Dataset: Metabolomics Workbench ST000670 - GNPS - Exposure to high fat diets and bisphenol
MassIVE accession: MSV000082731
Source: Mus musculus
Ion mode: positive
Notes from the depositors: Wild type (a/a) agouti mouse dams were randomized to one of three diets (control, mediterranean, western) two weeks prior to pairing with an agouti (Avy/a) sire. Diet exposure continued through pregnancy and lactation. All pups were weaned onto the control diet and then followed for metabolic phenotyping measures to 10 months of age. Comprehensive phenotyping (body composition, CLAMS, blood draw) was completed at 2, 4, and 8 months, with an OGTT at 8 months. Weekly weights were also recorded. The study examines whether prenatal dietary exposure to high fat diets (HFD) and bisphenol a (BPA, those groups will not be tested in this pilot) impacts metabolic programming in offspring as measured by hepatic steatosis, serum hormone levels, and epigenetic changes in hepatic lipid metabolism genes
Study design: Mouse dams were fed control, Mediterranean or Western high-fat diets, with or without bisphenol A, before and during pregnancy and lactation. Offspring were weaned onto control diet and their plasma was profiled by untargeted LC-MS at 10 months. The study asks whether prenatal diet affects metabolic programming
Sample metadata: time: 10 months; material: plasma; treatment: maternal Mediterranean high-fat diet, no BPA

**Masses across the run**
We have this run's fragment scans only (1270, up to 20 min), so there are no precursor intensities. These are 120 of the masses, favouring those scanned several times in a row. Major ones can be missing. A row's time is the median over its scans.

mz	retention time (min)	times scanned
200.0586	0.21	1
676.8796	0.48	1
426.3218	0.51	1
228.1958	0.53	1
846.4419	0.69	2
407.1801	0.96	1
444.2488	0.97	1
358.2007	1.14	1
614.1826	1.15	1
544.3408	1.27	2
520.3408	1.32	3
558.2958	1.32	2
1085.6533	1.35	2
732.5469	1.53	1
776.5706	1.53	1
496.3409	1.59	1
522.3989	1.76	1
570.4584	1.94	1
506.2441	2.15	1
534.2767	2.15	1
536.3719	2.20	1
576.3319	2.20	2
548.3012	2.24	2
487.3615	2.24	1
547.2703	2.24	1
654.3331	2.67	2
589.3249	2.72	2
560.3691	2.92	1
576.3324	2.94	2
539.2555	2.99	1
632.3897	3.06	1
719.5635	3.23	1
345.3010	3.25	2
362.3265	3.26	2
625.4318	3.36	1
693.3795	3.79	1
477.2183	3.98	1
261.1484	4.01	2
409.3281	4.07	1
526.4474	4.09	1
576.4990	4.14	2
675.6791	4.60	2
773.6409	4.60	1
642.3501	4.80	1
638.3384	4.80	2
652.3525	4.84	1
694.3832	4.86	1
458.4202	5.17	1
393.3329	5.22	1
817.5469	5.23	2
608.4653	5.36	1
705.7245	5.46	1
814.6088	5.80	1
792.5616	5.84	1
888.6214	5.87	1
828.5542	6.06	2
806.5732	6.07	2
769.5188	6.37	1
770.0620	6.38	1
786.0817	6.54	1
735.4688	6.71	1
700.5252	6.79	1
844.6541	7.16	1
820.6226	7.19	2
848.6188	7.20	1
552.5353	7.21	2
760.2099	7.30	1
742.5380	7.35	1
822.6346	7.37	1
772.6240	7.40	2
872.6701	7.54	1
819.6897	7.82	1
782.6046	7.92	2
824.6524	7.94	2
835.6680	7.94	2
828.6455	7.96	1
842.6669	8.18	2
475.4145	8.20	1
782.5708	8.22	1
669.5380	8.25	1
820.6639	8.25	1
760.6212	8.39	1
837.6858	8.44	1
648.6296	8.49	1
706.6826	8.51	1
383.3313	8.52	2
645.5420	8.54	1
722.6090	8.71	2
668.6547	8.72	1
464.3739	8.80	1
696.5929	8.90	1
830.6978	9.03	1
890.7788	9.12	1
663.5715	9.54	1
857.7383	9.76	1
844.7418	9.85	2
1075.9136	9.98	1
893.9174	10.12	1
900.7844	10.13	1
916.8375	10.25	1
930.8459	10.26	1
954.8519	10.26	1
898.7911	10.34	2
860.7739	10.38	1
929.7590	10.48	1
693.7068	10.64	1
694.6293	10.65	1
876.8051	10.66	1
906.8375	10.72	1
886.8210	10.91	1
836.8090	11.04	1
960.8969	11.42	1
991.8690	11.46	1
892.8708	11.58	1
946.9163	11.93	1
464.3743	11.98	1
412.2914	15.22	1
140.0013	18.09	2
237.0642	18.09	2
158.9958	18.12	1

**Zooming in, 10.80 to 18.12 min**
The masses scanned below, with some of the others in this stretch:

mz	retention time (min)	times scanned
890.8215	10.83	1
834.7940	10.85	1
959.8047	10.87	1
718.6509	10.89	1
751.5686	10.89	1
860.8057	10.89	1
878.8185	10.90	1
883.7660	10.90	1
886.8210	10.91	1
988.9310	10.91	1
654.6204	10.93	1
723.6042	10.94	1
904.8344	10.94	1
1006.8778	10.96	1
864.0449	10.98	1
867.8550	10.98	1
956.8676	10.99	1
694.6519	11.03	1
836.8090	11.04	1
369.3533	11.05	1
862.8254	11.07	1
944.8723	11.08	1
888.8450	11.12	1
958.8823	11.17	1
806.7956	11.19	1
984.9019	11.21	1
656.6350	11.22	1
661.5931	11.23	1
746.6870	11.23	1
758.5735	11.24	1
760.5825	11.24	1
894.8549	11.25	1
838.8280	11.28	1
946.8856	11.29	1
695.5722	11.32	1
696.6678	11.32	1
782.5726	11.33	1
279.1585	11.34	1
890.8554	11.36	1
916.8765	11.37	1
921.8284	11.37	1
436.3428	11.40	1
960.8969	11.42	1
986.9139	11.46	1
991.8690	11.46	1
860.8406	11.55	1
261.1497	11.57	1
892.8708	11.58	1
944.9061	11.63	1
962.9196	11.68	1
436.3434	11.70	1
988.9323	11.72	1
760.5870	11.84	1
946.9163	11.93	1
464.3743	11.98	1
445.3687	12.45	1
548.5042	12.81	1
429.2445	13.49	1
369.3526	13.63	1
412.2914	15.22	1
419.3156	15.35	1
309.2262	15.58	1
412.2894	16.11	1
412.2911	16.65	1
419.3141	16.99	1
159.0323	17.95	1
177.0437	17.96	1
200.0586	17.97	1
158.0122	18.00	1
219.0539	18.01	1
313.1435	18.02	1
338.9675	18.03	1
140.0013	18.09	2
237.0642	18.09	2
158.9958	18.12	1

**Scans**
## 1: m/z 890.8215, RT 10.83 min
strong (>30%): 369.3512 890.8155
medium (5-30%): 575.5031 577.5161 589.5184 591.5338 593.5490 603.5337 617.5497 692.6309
Lipid: TG 53:2 (C56H104O6, [M+NH4]+).
Peaks:
- 890.8155: precursor
- 617.5497: C40H73O4+
- 603.5337: C39H71O4+
- 593.5490: C38H73O4+
- 591.5338: C38H71O4+
- 589.5184: C38H69O4+
- 577.5161: C37H69O4+
- 575.5031: C37H67O4+
- 369.3512: C27H45+

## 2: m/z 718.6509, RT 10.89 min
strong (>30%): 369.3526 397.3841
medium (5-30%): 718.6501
The ion is C49H84NO2+. Estimated probability 1.00. Likely class: Steroids and steroid derivatives.
Peaks:
- 718.6501: precursor
- 397.3841: C29H49+
- 369.3526: C27H45+

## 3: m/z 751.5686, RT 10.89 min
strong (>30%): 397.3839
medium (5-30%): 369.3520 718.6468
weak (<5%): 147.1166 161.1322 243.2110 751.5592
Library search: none. Ranked ion formulas (unconfirmed): C51H75O4+ 0.08.

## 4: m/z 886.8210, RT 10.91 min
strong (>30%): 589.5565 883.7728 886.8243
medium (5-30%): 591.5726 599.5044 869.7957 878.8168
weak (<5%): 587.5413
Ion formula probably C57H108NO5+.
Peaks:
- 886.8243: precursor
- 869.7957: C57H105O5+ (loss of NH3)
- 591.5726: C39H75O3+
- 589.5565: C39H73O3+
- 587.5413: C39H71O3+

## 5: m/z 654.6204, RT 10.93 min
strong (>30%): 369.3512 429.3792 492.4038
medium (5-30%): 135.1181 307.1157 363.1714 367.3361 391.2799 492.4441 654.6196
[M+NH4]+ of CE 17:1, C44H76O2 (rule-based lipid annotation). The chain is known only by its carbons and double bonds.
Peaks:
- 654.6196: precursor
- 369.3512: C27H45+
- 367.3361: C27H43+
- 135.1181: C10H15+

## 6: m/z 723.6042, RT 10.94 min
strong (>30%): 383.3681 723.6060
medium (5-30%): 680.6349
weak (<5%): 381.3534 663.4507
Likely the lipid CE 22:4 (C49H80O2, [M+Na]+). This ion alone may not settle the call. Estimated probability 0.75.

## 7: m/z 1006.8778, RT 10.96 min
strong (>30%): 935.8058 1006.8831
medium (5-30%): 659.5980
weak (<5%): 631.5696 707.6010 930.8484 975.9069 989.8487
Ion formula probably C65H116NO6+.
Peaks:
- 1006.8831: precursor
- 989.8487: C65H113O6+ (loss of NH3)
- 935.8058: C61H107O6+ (loss of C4H9N)
- 659.5980: C43H79O4+

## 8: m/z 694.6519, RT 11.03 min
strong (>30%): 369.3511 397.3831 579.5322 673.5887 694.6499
[M+NH4]+ of C47H80O2: SE 29:1/18:2, CCCCCC=CCC=CCCCCCCCC(=O)OC1CCC2(C)C(=CCC3C2CCC2(C)C(C(C)CCC(CC)C(C)C)CCC32)C1, or an isomer much like it. Estimated probability 0.92. Likely class: Steroids and steroid derivatives.
Peaks:
- 694.6499: precursor
- 397.3831: C29H49+
- 369.3511: C27H45+
Possible structures for C47H80O2 [M+NH4]+ (probability):
- SE 29:1/18:2, CCCCCC=CCC=CCCCCCCCC(=O)OC1CCC2(C)C(=CCC3C2CCC2(C)C(C(C)CCC(CC)C(C)C)CCC32)C1 (0.46)
- CCCCCC1CC1CC1CC1CCCCCCCC(=O)OC1CCC2(C)C(=CCC3C2CCC2(C)C(C(C)CCCC(C)C)CCC32)C1 (0.09)
- not listed (0.45)

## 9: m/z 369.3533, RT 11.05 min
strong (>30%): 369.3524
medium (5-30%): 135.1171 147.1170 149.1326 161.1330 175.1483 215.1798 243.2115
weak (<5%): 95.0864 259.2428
The ion is C27H45+. Estimated probability 1.00. Likely class: Steroids and steroid derivatives.
Peaks:
- 369.3524: precursor
- 259.2428: C19H31+ (loss of C8H14)
- 243.2115: C18H27+ (loss of C9H18)
- 215.1798: C16H23+ (loss of C11H22)
- 175.1483: C13H19+ (loss of C14H26)
- 161.1330: C12H17+
- 149.1326: C11H17+
- 147.1170: C11H15+
- 135.1171: C10H15+
- 95.0864: C7H11+

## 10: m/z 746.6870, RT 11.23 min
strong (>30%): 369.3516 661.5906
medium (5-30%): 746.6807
Likely the lipid CE 24:4 (C51H84O2, [M+NH4]+). Estimated probability 0.72.
Peaks:
- 746.6807: precursor
- 661.5906: C46H77O2+ (loss of C5H11N)
- 369.3516: C27H45+

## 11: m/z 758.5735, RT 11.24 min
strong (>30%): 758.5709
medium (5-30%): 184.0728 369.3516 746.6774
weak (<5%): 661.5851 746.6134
[M+H]+ of PC 34:2, C42H80NO8P (rule-based lipid annotation).
Peaks:
- 758.5709: precursor
- 369.3516: C27H45+
- 184.0728: C5H15NO4P+

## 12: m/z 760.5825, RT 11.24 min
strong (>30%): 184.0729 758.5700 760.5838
The ion is C42H83NO8P+.

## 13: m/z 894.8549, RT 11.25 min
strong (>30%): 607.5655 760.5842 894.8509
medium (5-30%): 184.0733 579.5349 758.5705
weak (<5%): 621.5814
Level 3: TG 53:0 | C56H108O6 | [M+NH4]+. Sum composition; the individual chains are not resolved.
Peaks:
- 894.8509: precursor
- 621.5814: C40H77O4+
- 607.5655: C39H75O4+
- 579.5349: C37H71O4+

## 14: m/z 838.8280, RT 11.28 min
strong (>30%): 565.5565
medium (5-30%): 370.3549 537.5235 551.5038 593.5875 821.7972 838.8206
Ion formula probably C53H108NO5+.
Peaks:
- 838.8206: precursor
- 821.7972: C53H105O5+ (loss of NH3)
- 593.5875: C39H77O3+
- 565.5565: C37H73O3+
- 537.5235: C35H69O3+

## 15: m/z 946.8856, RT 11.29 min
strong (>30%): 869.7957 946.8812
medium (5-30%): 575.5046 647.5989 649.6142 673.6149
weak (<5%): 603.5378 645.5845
Level 3: TG 57:2 | C60H112O6 | [M+NH4]+.
Peaks:
- 946.8812: precursor
- 869.7957: C57H105O5+
- 673.6149: C44H81O4+
- 649.6142: C42H81O4+
- 647.5989: C42H79O4+
- 603.5378: C39H71O4+
- 575.5046: C37H67O4+

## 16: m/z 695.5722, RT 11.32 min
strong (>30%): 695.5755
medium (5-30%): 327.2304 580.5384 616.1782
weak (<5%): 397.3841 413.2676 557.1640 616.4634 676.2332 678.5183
Ion formula probably C47H76NaO2+. A better scan would help confirm this.

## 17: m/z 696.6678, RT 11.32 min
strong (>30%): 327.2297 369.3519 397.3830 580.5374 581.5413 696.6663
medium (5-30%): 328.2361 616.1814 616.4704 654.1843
Level 3: CE 20:1 | C47H82O2 | [M+NH4]+. The chain is known only by its carbons and double bonds.
Peaks:
- 696.6663: precursor
- 397.3830: C29H49+
- 369.3519: C27H45+
- 327.2297: C22H31O2+

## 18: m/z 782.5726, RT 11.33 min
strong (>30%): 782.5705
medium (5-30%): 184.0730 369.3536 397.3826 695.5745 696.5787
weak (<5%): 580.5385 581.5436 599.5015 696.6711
Ion formula probably C44H81NO8P+. Estimated probability 0.64. Likely class: Glycerophospholipids.
Peaks:
- 782.5705: precursor
- 695.5745: C42H80O5P+ (loss of C2HNO3)
- 599.5015: C39H67O4+ (loss of C5H14NO4P)
- 397.3826: C29H49+
- 369.3536: C27H45+
- 184.0730: C5H15NO4P+

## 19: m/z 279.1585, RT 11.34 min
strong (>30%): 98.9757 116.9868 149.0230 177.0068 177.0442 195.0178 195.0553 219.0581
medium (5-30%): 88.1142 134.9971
The ion is C16H23O4+. May be an in-source fragment. Some main peaks are unassigned, so the spectrum may be mixed.

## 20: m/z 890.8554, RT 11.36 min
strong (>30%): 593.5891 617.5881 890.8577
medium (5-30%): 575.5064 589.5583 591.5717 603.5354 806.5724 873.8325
Ion formula probably C57H112NO5+.
Peaks:
- 890.8577: precursor
- 873.8325: C57H109O5+ (loss of NH3)
- 617.5881: C41H77O3+
- 593.5891: C39H77O3+
- 591.5717: C39H75O3+
- 589.5583: C39H73O3+

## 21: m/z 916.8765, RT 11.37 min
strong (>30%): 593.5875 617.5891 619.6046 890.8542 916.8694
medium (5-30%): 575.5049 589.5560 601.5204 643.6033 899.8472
Ion formula probably C59H114NO5+. Estimated probability 0.81. Likely class: Glycerolipids.
Peaks:
- 916.8694: precursor
- 899.8472: C59H111O5+ (loss of NH3)
- 890.8542: C57H112NO5+ (loss of C2H2)
- 643.6033: C43H79O3+
- 619.6046: C41H79O3+
- 617.5891: C41H77O3+
- 593.5875: C39H77O3+
- 589.5560: C39H73O3+
- 575.5049: C37H67O4+

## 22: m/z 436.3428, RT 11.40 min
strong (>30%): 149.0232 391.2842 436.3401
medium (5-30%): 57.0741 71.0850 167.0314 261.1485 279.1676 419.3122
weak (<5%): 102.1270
Likely formula C26H42O4 ([M+NH4]+, ion C26H46NO4+). Estimated probability 0.93. Likely class: Benzene and substituted derivatives.
Peaks:
- 436.3401: precursor
- 391.2842: C24H39O4+ (loss of C2H7N)
- 149.0232: C8H5O3+
- 71.0850: C5H11+

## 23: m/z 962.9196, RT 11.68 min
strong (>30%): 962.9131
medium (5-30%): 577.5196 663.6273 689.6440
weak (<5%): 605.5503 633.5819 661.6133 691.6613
Ion formula probably C61H120NO6+.
Peaks:
- 962.9131: precursor
- 689.6440: C45H85O4+
- 663.6273: C43H83O4+
- 661.6133: C43H81O4+
- 633.5819: C41H77O4+
- 605.5503: C39H73O4+
- 577.5196: C37H69O4+

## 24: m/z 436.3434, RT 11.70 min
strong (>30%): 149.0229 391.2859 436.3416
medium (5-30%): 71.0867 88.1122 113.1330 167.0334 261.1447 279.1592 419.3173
Likely formula C26H42O4 ([M+NH4]+, ion C26H46NO4+). Estimated probability 0.92. Likely class: Benzene and substituted derivatives.
Peaks:
- 436.3416: precursor
- 419.3173: C26H43O4+ (loss of NH3)
- 391.2859: C24H39O4+ (loss of C2H7N)
- 279.1592: C16H23O4+ (loss of C10H23N)
- 167.0334: C8H7O4+
- 149.0229: C8H5O3+
- 113.1330: C8H17+
- 71.0867: C5H11+

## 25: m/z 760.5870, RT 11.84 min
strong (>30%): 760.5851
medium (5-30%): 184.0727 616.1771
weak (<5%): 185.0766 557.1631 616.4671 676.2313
phosphatidylcholine; PC 34:1; C42H82NO8P; [M+H]+.
Peaks:
- 760.5851: precursor
- 616.4671: C34H67NO6P+ (loss of C8H16O2)
- 184.0727: C5H15NO4P+

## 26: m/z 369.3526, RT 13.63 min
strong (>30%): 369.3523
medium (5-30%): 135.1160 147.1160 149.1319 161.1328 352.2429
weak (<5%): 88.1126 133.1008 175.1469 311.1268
The ion is C27H45+. Estimated probability 0.99. Likely class: Steroids and steroid derivatives.
Peaks:
- 369.3523: precursor
- 161.1328: C12H17+
- 149.1319: C11H17+
- 147.1160: C11H15+
- 135.1160: C10H15+
- 133.1008: C10H13+

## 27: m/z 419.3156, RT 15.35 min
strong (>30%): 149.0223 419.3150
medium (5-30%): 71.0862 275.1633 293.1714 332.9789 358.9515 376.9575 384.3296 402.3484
Likely formula C26H42O4 ([M+H]+, ion C26H43O4+). Estimated probability 0.89. Likely class: Benzene and substituted derivatives.
Peaks:
- 419.3150: precursor
- 275.1633: C17H23O3+ (loss of C9H20O)
- 149.0223: C8H5O3+
- 71.0862: C5H11+
Possible structures for C26H42O4 [M+H]+ (probability):
- Diisononyl phthalate, CC(C)CCCCCCOC(=O)c1ccccc1C(=O)OCCCCCCC(C)C (0.07)
- bis(3,4,4-trimethylhexyl) benzene-1,2-dicarboxylate, CCC(C)(C)C(C)CCOC(=O)c1ccccc1C(=O)OCCC(C)C(C)(C)CC (0.05)
- CCCC(C)(C)CCCOC(=O)c1ccccc1C(=O)OCCCC(C)CC(C)C (0.04)
- not listed (0.84)

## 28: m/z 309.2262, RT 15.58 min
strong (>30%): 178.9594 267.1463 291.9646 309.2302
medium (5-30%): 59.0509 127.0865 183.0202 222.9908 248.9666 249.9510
Ion formula probably C15H33O6+. The call may need more than this one scan.

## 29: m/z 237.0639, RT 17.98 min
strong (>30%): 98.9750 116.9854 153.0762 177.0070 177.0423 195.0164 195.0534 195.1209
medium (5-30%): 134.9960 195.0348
Reads as metal adduct ion. Estimated probability 0.68.

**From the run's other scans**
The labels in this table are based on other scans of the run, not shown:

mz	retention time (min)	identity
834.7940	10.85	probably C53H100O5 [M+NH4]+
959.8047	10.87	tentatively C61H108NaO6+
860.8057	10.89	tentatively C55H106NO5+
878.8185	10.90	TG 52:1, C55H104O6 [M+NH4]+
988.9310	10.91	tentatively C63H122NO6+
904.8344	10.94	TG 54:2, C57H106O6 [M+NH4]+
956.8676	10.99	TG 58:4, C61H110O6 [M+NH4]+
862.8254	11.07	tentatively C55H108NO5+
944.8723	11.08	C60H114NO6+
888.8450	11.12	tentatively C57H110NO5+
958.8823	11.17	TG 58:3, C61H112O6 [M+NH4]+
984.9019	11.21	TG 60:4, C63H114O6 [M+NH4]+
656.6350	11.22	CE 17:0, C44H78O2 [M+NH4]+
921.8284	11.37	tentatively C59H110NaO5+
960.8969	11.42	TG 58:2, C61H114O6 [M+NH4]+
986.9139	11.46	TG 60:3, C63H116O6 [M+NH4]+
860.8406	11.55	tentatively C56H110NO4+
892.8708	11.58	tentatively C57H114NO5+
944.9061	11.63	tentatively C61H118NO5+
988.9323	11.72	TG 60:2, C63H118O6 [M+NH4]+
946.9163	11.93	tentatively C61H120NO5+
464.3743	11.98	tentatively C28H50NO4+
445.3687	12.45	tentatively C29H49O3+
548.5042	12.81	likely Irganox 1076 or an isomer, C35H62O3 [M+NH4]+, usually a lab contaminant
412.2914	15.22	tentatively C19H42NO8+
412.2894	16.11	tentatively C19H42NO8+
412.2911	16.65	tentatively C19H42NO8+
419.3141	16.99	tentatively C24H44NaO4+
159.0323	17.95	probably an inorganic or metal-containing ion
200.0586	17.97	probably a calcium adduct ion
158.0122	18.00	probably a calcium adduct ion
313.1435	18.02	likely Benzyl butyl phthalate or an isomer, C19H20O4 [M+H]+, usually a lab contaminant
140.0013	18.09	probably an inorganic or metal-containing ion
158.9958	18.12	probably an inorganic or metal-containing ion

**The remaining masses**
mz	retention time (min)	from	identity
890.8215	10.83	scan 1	TG 53:2, C56H104O6 [M+NH4]+
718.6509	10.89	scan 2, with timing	probably [M+NH4]+ of the molecule that gives 723.6042 (likely CE 22:4)
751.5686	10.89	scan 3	not assigned
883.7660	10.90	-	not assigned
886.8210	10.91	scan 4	tentatively C57H108NO5+
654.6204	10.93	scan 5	CE 17:1, C44H76O2 [M+NH4]+
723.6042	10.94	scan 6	likely CE 22:4, C49H80O2 [M+Na]+
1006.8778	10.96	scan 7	tentatively C65H116NO6+
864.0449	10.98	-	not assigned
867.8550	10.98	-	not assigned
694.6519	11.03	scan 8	SE 29:1/18:2 or an isomer, C47H80O2 [M+NH4]+
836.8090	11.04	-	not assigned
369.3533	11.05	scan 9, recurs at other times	C27H45+ (perhaps background, or a peak's tail)
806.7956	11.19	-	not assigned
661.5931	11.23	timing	probably [M+Na]+ of the molecule that gives 656.6350 (CE 17:0)
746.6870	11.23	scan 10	likely CE 24:4, C51H84O2 [M+NH4]+
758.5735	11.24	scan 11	PC 34:2, C42H80NO8P [M+H]+
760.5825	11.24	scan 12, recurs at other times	probably C42H83NO8P+ (perhaps background, or a peak's tail)
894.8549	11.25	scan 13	TG 53:0, C56H108O6 [M+NH4]+
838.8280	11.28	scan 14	tentatively C53H108NO5+
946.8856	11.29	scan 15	TG 57:2, C60H112O6 [M+NH4]+
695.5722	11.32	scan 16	tentatively C47H76NaO2+
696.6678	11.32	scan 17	CE 20:1, C47H82O2 [M+NH4]+
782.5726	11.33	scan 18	tentatively C44H81NO8P+
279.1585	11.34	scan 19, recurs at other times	probably C16H23O4+ (the spectrum may be mixed) (perhaps background, or a peak's tail)
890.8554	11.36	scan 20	tentatively C57H112NO5+
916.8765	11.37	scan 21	tentatively C59H114NO5+
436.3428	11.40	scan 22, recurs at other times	probably C26H42O4 [M+NH4]+ (perhaps background, or a peak's tail)
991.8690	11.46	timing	probably [M+Na]+ of the molecule that gives 986.9139 (TG 60:3)
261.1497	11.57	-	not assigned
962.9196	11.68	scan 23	tentatively C61H120NO6+
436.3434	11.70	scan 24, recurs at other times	probably C26H42O4 [M+NH4]+ (perhaps background, or a peak's tail)
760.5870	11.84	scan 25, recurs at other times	PC 34:1, C42H82NO8P [M+H]+ (perhaps background, or a peak's tail)
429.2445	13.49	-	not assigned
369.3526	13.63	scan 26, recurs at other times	C27H45+ (perhaps background, or a peak's tail)
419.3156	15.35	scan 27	probably C26H42O4 [M+H]+
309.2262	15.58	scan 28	tentatively C15H33O6+
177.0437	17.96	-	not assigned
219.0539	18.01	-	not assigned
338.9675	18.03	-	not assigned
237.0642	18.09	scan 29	probably a metal adduct ion

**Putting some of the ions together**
- At 10.94 min, 2 masses probably come from one molecule, likely CE 22:4 (C49H80O2): 723.6042 [M+Na]+ and 718.6509 [M+NH4]+.
- At 11.22 min, 2 masses probably come from one molecule, CE 17:0 (C44H78O2): 656.6350 [M+NH4]+ and 661.5931 [M+Na]+.
- At 11.46 min, 2 masses probably come from one molecule, TG 60:3 (C63H116O6): 986.9139 [M+NH4]+ and 991.8690 [M+Na]+.